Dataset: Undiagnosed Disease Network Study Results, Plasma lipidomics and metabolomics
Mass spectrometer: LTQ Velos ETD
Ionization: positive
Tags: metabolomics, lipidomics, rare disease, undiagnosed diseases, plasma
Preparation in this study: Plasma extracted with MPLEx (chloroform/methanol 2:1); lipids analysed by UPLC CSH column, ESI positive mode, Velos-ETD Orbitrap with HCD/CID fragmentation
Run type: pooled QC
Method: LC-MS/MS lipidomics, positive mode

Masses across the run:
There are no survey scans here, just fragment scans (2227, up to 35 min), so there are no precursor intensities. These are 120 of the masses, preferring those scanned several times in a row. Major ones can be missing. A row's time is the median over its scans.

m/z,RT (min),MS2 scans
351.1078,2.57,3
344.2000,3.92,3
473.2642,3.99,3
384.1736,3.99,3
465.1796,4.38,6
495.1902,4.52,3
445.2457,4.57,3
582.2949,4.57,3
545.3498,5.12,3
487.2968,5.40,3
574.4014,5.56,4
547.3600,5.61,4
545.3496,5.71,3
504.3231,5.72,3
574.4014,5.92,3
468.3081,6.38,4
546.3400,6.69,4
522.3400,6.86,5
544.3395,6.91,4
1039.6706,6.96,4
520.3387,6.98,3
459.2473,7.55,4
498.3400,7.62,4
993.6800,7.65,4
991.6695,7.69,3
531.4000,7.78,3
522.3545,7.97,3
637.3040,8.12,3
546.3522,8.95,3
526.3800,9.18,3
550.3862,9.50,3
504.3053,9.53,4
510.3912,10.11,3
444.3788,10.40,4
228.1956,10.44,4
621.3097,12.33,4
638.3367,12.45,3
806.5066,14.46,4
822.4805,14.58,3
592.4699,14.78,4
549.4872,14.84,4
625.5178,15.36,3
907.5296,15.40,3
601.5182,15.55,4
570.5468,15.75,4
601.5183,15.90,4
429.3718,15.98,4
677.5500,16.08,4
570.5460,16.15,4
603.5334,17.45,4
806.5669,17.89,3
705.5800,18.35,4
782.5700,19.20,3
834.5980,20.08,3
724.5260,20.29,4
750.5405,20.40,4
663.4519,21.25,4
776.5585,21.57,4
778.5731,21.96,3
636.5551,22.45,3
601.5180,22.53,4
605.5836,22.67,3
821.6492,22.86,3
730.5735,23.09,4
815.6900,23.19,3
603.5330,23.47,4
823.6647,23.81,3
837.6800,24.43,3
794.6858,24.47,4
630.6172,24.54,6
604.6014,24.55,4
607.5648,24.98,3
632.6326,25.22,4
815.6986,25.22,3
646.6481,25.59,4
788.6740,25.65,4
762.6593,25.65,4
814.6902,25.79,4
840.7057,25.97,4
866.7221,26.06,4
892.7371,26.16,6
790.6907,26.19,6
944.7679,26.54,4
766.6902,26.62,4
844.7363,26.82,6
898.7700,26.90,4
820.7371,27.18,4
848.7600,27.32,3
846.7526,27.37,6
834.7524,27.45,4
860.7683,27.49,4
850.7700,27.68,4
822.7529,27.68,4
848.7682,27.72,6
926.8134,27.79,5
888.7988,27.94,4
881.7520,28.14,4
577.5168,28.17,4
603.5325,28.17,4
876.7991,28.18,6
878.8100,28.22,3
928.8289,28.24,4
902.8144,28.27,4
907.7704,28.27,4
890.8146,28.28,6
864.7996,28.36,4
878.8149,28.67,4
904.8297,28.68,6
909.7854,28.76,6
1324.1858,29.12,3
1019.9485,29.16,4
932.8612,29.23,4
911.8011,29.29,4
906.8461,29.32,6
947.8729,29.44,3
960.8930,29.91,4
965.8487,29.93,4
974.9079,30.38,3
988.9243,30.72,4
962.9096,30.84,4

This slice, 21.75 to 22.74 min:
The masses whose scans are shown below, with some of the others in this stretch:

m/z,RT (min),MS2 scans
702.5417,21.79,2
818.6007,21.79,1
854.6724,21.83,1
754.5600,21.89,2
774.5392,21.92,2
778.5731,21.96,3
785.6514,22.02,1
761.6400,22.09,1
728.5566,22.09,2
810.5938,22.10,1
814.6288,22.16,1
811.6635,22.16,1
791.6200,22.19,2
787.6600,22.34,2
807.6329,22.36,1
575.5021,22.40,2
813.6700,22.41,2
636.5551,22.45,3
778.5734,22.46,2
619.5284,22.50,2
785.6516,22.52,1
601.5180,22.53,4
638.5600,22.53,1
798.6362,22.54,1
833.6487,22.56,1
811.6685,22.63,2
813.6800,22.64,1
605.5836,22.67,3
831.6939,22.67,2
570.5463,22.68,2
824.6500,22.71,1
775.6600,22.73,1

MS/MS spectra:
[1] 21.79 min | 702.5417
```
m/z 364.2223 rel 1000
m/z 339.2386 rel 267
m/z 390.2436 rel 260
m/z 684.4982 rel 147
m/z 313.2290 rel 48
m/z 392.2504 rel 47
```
Best ion formula, uncertain: C39H77NO7P+. This scan alone may not settle the call.

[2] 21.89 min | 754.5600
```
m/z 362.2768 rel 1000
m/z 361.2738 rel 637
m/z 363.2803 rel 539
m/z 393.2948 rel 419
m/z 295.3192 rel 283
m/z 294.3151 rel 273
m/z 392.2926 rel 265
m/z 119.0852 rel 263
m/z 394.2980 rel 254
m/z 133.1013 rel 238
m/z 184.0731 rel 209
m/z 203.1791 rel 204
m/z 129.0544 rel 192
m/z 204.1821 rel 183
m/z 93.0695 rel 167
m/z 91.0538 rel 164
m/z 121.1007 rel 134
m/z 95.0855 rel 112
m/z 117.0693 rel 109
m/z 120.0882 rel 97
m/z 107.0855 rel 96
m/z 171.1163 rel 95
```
Low-mass fragments fit 133.1013 C10H13+, 129.0544 C6H9O3+, 119.0852 C9H11+, 93.0695 C7H9+, 91.0538 C7H7+. Possible markers: 91.0538 (benzyl or tropylium).

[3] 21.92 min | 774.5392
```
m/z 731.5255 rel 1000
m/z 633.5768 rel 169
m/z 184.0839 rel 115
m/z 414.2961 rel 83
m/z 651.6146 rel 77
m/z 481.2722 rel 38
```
Best ion formula, uncertain: C45H77NO7P+.

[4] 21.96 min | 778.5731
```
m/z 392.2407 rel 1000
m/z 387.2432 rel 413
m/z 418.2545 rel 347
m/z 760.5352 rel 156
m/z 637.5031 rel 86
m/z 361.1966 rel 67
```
Best ion formula, uncertain: C45H81NO7P+. This scan alone may not settle the call.

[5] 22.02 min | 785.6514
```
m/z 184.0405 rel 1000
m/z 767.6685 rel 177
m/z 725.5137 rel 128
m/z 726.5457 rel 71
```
A weak lead: SM 40:2;O2, C45H89N2O6P, [M+H]+. This scan alone may not settle the call.

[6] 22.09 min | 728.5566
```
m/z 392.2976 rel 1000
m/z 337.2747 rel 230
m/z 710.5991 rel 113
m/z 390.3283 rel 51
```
Best ion formula, uncertain: C41H79NO7P+. This scan alone may not settle the call.

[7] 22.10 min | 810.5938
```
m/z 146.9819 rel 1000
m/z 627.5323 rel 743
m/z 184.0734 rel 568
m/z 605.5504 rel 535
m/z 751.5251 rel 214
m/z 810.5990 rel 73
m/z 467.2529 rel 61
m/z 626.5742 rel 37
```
Best ion formula, uncertain: C44H86NNaO8P+. This scan alone may not settle the call.

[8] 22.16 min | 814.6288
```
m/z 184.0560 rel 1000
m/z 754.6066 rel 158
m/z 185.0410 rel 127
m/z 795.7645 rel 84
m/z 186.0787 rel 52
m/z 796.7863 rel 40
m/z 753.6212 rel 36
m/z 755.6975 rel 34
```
The ion is C46H89NO8P+. This scan alone may not settle the call.

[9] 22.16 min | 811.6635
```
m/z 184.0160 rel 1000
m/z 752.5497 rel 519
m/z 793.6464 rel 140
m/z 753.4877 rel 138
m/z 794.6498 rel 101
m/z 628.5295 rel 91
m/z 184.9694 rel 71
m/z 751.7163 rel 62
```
A weak lead: SM 42:3;O2, C47H91N2O6P, [M+H]+. This scan alone may not settle the call.

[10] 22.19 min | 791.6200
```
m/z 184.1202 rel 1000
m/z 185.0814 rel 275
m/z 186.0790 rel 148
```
Best ion formula, uncertain: C47H84NO8+. What was isolated is the M+1 isotope of that ion.

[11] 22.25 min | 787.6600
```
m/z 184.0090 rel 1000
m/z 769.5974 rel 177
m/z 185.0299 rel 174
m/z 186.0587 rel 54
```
Best ion formula, uncertain: C45H90N2O6P+. What was isolated is the M+2 isotope of that ion.

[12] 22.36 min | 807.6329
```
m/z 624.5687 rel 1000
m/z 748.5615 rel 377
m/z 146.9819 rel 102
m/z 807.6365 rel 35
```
A weak lead: SM 40:2;O2, C45H89N2O6P, [M+Na]+.

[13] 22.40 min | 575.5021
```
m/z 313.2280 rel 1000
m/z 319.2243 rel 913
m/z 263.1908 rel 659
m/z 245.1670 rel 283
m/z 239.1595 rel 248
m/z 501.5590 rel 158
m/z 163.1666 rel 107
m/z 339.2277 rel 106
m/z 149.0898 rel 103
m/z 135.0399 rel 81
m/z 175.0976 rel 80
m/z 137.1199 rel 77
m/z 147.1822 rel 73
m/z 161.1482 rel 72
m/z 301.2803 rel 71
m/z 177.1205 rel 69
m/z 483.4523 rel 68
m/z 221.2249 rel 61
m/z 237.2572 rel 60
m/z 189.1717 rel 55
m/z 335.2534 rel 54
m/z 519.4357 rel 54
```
The ion is C37H67O4+. This scan alone may not settle the call. Much of the strong signal is not assigned to this ion.

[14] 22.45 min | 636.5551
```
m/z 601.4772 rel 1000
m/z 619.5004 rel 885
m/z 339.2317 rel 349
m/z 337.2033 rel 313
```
The ion is C39H74NO5+. This scan alone may not settle the call. Much of the strong signal is not assigned to this ion.

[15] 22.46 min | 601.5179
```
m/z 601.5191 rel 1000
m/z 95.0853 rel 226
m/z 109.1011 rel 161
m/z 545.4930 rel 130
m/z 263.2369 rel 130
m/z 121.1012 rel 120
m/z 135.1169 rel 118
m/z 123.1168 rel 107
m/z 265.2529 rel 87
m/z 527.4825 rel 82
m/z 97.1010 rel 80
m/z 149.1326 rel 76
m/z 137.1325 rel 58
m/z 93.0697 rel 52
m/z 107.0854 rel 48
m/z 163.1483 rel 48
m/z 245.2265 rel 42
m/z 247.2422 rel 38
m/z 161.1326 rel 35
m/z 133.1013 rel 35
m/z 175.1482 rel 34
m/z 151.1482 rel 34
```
Best ion formula, uncertain: C39H69O4+.

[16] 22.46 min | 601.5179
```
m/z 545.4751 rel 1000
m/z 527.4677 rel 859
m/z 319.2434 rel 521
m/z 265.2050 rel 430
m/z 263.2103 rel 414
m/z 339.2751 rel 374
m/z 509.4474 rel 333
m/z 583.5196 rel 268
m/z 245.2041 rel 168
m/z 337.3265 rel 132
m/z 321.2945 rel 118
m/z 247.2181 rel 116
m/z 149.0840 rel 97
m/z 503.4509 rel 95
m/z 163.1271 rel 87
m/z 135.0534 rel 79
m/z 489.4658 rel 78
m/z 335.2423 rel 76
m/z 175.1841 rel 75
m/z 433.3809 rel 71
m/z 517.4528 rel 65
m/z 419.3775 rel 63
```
Best ion formula, uncertain: C39H69O4+. This scan alone may not settle the call. Much of the strong signal is not assigned to this ion.

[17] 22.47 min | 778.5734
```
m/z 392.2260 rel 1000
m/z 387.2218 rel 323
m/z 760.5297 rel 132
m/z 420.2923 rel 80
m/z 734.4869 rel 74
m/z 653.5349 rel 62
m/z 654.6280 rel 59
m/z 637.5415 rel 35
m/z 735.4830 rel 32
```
The ion is C45H81NO7P+. This scan alone may not settle the call.

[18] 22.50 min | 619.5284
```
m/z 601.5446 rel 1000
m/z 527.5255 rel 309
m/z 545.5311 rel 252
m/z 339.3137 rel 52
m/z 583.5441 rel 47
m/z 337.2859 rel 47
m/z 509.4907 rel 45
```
Likely inorganic or metal-containing ion.

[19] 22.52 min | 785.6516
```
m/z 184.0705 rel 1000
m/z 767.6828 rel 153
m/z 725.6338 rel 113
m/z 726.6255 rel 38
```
Best ion formula, uncertain: C45H90N2O6P+. This scan alone may not settle the call.

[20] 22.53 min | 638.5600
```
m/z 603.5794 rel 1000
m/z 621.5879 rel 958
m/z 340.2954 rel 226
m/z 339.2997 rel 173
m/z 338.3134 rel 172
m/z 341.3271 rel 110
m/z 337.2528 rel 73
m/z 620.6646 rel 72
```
Likely inorganic or metal-containing ion.

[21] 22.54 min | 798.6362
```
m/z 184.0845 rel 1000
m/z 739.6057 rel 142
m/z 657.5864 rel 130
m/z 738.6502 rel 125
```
Best ion formula, uncertain: C46H89NO7P+. This scan alone may not settle the call.

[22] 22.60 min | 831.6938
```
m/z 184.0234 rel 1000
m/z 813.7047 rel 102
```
Best ion formula, uncertain: C47H96N2O7P+. This scan alone may not settle the call.

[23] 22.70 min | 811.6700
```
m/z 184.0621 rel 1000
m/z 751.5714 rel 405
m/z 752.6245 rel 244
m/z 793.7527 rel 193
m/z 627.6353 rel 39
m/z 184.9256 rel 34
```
Probably SM 42:3;O2, C47H91N2O6P, as [M+H]+. This scan alone may not settle the call.

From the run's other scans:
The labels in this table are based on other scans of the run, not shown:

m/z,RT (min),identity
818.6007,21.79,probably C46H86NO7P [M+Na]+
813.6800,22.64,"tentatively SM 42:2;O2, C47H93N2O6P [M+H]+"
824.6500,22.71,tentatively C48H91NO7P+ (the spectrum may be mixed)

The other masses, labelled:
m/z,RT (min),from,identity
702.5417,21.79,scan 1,tentatively C39H77NO7P+
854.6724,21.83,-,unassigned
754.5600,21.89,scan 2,unassigned
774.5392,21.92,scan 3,tentatively C45H77NO7P+
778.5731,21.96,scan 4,tentatively C45H81NO7P+
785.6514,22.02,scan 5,"tentatively SM 40:2;O2, C45H89N2O6P [M+H]+"
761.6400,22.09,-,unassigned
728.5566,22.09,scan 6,tentatively C41H79NO7P+
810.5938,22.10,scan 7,tentatively C44H86NNaO8P+
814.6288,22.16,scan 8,probably C46H89NO8P+
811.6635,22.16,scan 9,"tentatively SM 42:3;O2, C47H91N2O6P [M+H]+"
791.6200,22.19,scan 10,perhaps an isotope peak of C47H84NO8+
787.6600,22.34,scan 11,perhaps an isotope peak of C45H90N2O6P+
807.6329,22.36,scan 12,"tentatively SM 40:2;O2, C45H89N2O6P [M+Na]+"
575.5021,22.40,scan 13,probably C37H67O4+ (the spectrum may be mixed)
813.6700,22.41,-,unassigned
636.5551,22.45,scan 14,probably C39H74NO5+ (the spectrum may be mixed)
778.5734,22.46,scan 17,probably C45H81NO7P+
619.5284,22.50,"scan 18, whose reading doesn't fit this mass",unassigned
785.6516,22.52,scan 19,tentatively C45H90N2O6P+
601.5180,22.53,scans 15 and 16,tentatively C39H69O4+
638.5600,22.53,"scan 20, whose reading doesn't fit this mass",unassigned
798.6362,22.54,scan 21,tentatively C46H89NO7P+
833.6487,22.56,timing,probably [M+Na]+ of the molecule that gives 811.6685 (likely SM 42:3;O2)
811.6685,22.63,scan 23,"likely SM 42:3;O2, C47H91N2O6P [M+H]+"
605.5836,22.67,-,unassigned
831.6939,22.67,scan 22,tentatively C47H96N2O7P+
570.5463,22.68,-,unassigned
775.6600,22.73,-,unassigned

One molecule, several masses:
- At 22.63 min, 2 masses probably come from one molecule, likely SM 42:3;O2 (C47H91N2O6P): 811.6685 [M+H]+ and 833.6487 [M+Na]+.